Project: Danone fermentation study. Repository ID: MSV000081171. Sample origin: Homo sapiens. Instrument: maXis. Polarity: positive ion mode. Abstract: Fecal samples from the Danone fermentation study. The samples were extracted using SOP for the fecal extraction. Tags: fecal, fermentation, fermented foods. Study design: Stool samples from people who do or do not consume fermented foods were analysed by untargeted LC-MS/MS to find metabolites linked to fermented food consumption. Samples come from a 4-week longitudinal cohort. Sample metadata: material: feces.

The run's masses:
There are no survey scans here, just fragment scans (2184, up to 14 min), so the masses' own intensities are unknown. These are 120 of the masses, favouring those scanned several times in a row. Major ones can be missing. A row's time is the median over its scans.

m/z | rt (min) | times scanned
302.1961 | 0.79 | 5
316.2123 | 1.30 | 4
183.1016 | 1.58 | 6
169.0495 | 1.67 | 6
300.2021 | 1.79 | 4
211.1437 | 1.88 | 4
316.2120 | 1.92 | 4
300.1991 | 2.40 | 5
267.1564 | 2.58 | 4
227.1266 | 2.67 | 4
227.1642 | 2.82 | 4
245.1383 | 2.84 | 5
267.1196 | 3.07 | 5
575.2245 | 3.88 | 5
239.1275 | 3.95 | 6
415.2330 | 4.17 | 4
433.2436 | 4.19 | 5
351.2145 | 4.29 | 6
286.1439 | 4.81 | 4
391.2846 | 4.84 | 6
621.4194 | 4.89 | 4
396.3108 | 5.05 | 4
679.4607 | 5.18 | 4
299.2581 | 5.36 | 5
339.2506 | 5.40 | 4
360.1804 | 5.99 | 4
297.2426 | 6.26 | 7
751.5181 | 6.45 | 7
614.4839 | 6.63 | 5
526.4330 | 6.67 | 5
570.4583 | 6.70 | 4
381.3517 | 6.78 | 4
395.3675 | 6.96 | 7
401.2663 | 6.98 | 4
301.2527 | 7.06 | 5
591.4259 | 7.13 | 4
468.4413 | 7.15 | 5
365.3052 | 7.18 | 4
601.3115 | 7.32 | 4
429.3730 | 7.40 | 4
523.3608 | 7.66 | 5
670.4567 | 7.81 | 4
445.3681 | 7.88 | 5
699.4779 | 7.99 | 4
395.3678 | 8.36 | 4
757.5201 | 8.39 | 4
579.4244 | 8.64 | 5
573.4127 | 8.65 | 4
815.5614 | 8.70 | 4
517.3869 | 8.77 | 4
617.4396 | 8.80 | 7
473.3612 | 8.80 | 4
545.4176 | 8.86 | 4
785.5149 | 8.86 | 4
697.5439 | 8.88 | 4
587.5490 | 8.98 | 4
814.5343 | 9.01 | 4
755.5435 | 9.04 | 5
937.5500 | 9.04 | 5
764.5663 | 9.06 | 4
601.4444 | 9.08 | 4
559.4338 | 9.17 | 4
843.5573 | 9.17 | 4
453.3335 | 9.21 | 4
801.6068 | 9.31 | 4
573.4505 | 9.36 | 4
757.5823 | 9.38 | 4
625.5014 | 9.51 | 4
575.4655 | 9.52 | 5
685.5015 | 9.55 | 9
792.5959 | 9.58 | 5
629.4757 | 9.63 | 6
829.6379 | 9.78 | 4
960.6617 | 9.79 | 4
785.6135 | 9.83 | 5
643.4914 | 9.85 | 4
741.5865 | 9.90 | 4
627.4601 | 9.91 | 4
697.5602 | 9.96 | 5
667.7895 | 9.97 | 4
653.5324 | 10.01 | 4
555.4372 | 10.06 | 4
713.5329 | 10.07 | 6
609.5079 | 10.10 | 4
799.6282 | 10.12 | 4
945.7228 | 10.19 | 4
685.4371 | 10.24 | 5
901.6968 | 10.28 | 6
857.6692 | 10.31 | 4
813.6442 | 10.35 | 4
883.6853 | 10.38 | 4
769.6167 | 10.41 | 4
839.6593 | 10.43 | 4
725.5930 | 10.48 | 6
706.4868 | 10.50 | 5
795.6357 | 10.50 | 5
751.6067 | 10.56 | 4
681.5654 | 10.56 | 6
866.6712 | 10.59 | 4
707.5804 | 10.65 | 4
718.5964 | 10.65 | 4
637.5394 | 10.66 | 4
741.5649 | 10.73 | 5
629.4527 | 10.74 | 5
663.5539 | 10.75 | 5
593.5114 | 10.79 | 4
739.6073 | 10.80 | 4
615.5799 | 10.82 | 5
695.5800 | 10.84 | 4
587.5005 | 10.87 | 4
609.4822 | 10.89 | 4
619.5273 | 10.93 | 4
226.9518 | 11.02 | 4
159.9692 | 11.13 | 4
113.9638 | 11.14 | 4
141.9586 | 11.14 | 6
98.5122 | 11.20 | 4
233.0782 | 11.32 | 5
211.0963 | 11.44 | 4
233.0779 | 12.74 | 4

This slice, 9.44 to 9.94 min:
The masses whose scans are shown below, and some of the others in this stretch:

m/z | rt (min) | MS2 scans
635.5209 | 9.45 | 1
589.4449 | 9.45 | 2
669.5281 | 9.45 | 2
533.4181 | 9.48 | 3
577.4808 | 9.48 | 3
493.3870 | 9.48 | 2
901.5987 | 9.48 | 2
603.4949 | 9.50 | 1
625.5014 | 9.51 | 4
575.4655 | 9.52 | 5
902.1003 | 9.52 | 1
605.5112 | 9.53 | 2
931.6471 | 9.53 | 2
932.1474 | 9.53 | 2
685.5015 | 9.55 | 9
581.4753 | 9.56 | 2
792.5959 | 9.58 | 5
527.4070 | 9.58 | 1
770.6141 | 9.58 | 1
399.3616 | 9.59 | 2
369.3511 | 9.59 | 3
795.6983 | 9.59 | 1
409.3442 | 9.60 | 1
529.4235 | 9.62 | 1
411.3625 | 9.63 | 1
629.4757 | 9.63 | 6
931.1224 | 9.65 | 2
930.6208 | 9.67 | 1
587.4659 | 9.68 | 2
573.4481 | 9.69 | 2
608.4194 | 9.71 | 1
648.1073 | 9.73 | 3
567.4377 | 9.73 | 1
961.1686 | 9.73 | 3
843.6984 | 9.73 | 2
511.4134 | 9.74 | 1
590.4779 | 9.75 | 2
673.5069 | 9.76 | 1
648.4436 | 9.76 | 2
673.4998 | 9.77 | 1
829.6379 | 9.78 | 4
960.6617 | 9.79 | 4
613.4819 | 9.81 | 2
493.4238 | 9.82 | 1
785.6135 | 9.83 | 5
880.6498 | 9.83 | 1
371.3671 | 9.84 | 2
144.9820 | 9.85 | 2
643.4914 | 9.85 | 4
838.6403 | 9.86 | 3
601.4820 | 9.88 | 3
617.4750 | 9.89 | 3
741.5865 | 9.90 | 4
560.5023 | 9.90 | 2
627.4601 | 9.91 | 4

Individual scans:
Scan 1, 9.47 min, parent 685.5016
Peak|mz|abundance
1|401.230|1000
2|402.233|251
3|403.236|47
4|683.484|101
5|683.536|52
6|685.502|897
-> Ion formula probably C40H70NaO7+. (p = 0.64).
Peak assignments: m/z 401.230 C22H34NaO5+; m/z 685.502 precursor

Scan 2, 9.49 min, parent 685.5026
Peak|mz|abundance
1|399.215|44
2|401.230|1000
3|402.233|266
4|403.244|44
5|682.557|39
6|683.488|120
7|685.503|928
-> Ion formula probably C40H70NaO7+. (p = 0.64).
Peak assignments: m/z 399.215 C22H32NaO5+; m/z 401.230 C22H34NaO5+; m/z 685.503 precursor

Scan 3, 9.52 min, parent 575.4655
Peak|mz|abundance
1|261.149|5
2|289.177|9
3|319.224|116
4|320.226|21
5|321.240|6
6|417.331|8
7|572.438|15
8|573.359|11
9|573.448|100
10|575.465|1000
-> Ion formula probably C34H64NaO5+.

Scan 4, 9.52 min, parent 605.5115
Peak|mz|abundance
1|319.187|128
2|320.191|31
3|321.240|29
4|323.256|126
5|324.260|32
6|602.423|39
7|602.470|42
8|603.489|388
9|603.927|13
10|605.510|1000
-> The ion is C36H70NaO5+. Another ion of the same compound would help confirm this.

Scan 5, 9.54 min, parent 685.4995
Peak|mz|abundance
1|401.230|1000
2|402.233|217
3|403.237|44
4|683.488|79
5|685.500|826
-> Ion formula probably C40H70NaO7+. (p = 0.64).
Peak assignments: m/z 401.230 C22H34NaO5+; m/z 685.500 precursor

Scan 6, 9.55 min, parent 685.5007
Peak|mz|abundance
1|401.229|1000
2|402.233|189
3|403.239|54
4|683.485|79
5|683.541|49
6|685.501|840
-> Ion formula probably C40H70NaO7+. (p = 0.64).
Peak assignments: m/z 401.229 C22H34NaO5+; m/z 685.501 precursor

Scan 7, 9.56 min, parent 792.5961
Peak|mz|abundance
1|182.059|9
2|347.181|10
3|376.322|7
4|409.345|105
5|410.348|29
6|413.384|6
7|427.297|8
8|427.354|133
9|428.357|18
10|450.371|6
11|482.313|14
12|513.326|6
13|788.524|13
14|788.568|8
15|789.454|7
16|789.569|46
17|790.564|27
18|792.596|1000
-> Tentatively the lipid HexCer 38:2;O3 (C44H83NO9, [M+Na]+). Another ion of the same compound would help confirm this. (p = 0.69).
Peak assignments: m/z 376.322 C24H42NO2+; m/z 409.345 C27H46NaO+; m/z 427.354 C27H48NaO2+; m/z 482.313 C26H44NO7+; m/z 792.596 precursor

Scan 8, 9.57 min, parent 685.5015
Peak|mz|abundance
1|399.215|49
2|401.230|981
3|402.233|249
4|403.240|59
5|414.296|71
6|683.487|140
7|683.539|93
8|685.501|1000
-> Ion formula probably C40H70NaO7+. (p = 0.64).
Peak assignments: m/z 399.215 C22H32NaO5+; m/z 401.230 C22H34NaO5+; m/z 685.501 precursor

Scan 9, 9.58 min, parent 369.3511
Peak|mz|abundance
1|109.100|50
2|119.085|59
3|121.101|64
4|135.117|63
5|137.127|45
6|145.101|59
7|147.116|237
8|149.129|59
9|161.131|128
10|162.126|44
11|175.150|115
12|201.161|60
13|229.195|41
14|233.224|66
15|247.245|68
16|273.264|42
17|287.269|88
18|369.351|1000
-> The ion is C27H45+.

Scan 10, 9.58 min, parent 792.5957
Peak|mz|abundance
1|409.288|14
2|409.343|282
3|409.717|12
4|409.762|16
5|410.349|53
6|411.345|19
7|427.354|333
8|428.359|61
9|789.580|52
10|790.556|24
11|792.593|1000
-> Ion formula probably C44H83NNaO9+. Another ion of the same compound would help confirm this.

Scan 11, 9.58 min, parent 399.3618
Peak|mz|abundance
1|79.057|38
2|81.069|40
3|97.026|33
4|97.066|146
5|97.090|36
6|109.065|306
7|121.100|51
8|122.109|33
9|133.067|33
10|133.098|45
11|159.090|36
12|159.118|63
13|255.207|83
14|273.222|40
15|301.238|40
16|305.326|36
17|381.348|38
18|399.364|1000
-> C28H47O+; most likely C28H46O as [M+H]+. No structure assigned.

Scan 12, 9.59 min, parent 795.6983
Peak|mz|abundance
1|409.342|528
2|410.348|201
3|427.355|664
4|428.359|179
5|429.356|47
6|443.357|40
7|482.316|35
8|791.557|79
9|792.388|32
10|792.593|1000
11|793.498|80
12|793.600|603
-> The ion is C54H92NaO2+. Much of the strong signal is not assigned to this ion.

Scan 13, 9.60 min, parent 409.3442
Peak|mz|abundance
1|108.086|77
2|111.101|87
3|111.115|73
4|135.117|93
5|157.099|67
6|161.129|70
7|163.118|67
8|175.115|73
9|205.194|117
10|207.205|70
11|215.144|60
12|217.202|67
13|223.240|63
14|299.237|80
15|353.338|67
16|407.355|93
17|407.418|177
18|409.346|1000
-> Ion formula probably C27H46NaO+. Another ion of the same compound would help confirm this.

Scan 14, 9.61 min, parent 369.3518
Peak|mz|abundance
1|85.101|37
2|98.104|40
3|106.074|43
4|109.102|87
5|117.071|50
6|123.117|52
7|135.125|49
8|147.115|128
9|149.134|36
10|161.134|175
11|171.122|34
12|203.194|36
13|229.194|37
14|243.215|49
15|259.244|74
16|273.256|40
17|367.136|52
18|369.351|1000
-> Ion formula probably C27H45+.

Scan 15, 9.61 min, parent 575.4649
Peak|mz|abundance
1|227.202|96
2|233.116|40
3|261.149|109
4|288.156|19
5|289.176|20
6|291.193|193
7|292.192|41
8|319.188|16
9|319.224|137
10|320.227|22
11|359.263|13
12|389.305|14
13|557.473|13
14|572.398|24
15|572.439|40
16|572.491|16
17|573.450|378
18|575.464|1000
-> Ion formula probably C34H64NaO5+.

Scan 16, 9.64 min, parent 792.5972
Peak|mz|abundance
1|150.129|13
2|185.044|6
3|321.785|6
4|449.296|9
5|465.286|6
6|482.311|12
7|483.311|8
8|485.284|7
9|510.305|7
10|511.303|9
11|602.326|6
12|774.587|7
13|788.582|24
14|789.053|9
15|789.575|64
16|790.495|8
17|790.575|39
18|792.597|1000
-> The ion is C44H83NNaO9+. Another ion of the same compound would help confirm this.

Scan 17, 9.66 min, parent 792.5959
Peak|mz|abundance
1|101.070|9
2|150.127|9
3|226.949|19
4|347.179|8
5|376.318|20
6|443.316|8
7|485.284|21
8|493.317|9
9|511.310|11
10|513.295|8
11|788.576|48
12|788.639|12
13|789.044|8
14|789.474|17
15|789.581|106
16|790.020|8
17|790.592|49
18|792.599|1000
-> The ion is C44H83NNaO9+. Another ion of the same compound would help confirm this.

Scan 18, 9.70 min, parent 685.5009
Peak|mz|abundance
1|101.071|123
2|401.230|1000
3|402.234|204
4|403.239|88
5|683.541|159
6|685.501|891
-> Ion formula probably C40H70NaO7+. (p = 0.64).
Peak assignments: m/z 401.230 C22H34NaO5+; m/z 685.501 precursor

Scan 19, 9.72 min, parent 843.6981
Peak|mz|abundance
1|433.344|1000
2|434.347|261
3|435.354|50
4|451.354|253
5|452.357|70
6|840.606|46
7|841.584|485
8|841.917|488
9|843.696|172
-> Ion formula probably C58H92NaO2+. (p = 0.78).
Peak assignments: m/z 433.344 C29H46NaO+; m/z 451.354 C29H48NaO2+; m/z 843.696 precursor

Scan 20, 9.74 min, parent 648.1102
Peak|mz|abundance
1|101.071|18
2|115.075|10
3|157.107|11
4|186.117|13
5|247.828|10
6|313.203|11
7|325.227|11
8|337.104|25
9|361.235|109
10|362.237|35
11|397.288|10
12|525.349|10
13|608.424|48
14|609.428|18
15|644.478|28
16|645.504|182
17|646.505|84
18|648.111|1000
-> Low-mass fragments fit 115.075 C6H11O2+, 101.071 C4H9N2O+.

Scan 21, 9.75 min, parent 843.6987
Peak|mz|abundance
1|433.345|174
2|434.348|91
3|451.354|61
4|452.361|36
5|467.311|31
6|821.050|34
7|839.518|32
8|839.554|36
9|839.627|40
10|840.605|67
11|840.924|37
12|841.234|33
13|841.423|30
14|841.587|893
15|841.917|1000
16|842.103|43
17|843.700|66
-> Ion formula probably C58H92NaO2+. Much of the strong signal is not assigned to this ion.

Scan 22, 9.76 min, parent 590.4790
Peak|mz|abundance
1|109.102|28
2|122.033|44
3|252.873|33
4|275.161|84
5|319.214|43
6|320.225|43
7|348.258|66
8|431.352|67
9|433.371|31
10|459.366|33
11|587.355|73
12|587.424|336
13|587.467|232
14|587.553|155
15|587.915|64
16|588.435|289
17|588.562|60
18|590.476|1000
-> Low-mass fragments fit 109.102 C8H13+.

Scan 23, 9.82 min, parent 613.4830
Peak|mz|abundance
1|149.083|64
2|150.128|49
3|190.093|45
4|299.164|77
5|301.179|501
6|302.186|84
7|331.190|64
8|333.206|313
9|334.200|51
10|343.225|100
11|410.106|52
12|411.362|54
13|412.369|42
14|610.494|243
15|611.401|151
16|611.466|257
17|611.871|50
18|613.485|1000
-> Ion formula probably C39H65O5+. (p = 0.59).
Peak assignments: m/z 299.164 C19H23O3+; m/z 301.179 C19H25O3+; m/z 331.190 C20H27O4+; m/z 333.206 C20H29O4+; m/z 411.362 C29H47O+; m/z 613.485 precursor

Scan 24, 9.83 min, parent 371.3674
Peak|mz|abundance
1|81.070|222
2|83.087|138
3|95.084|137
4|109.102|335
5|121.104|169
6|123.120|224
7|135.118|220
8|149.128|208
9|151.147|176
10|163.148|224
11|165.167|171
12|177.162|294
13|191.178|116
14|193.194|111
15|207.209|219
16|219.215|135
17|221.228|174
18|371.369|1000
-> The ion is C27H47+. A better scan would help confirm this.

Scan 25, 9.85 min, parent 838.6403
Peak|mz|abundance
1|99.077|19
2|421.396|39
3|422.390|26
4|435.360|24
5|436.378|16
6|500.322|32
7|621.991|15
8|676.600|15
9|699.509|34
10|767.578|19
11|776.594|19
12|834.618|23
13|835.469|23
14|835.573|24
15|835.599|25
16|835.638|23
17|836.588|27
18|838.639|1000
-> Ion formula probably C46H89NNaO10+. Another ion of the same compound would help confirm this.

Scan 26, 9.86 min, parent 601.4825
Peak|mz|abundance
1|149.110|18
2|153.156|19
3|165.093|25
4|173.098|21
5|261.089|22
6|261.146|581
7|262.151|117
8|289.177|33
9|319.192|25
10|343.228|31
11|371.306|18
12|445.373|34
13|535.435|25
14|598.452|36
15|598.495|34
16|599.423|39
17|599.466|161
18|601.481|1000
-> Ion formula probably C38H65O5+. A better scan would help confirm this.

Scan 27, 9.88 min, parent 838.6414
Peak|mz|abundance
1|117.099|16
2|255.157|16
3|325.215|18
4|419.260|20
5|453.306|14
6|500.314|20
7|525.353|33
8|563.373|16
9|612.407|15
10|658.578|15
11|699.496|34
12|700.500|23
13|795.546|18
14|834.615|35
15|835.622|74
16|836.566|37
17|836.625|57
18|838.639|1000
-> Ion formula probably C46H89NNaO10+. Another ion of the same compound would help confirm this.

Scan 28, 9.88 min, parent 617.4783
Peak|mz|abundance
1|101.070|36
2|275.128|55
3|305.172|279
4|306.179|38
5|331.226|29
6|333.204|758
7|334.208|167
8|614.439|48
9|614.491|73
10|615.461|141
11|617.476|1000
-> Ion formula probably C38H65O6+. A better scan would help confirm this.

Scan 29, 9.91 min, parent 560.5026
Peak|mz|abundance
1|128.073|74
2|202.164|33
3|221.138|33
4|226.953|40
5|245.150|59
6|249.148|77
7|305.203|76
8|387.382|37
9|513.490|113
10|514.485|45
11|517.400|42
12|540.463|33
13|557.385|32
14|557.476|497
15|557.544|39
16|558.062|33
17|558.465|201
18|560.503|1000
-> Ion formula probably C36H66NO3+. A better scan would help confirm this.

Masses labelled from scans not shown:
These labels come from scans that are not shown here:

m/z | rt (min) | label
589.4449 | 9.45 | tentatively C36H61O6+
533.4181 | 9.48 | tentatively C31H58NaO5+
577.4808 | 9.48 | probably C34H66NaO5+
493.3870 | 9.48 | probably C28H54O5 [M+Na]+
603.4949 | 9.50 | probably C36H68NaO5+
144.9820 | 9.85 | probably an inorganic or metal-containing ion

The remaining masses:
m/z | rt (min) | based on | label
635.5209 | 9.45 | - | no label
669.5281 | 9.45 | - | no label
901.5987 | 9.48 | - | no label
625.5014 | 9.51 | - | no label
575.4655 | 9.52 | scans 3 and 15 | tentatively C34H64NaO5+
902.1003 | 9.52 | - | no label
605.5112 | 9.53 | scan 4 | probably C36H70NaO5+
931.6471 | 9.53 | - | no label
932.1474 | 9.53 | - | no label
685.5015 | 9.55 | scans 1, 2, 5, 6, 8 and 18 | tentatively C40H70NaO7+
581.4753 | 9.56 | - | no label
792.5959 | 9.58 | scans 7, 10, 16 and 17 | tentatively HexCer 38:2;O3, C44H83NO9 [M+Na]+
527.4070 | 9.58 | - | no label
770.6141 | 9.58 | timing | probably [M+H]+ of the molecule that gives 792.5959 (tentatively HexCer 38:2;O3)
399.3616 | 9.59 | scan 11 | probably C28H46O [M+H]+
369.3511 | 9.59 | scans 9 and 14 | probably C27H45+
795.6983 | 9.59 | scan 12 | probably C54H92NaO2+ (the spectrum may be mixed)
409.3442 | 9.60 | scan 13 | tentatively C27H46NaO+
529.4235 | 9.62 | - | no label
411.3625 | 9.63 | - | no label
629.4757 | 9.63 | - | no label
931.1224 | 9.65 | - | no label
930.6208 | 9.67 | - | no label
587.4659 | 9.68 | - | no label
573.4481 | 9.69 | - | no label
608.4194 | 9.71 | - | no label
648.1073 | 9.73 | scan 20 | no label
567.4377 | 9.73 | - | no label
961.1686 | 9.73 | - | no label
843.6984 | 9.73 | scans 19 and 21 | tentatively C58H92NaO2+
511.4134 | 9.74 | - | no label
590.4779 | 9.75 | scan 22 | no label
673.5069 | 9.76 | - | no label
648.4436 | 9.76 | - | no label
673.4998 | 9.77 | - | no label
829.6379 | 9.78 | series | probably a PEG-type polymer or detergent, in a series with steps of C2H4O
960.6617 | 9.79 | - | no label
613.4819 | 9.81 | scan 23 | tentatively C39H65O5+
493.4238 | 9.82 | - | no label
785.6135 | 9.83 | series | probably a PEG-type polymer or detergent, in a series with steps of C2H4O
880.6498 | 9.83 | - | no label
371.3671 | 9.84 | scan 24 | probably C27H47+
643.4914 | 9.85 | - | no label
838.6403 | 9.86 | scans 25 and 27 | tentatively C46H89NNaO10+
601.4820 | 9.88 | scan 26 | tentatively C38H65O5+
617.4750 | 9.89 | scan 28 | tentatively C38H65O6+
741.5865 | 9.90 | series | probably a PEG-type polymer or detergent, in a series with steps of C2H4O
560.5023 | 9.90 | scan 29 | tentatively C36H66NO3+
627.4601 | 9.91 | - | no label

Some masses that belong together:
- At 9.58 min, 2 masses probably come from one molecule, tentatively HexCer 38:2;O3 (C44H83NO9): 792.5959 [M+Na]+ and 770.6141 [M+H]+.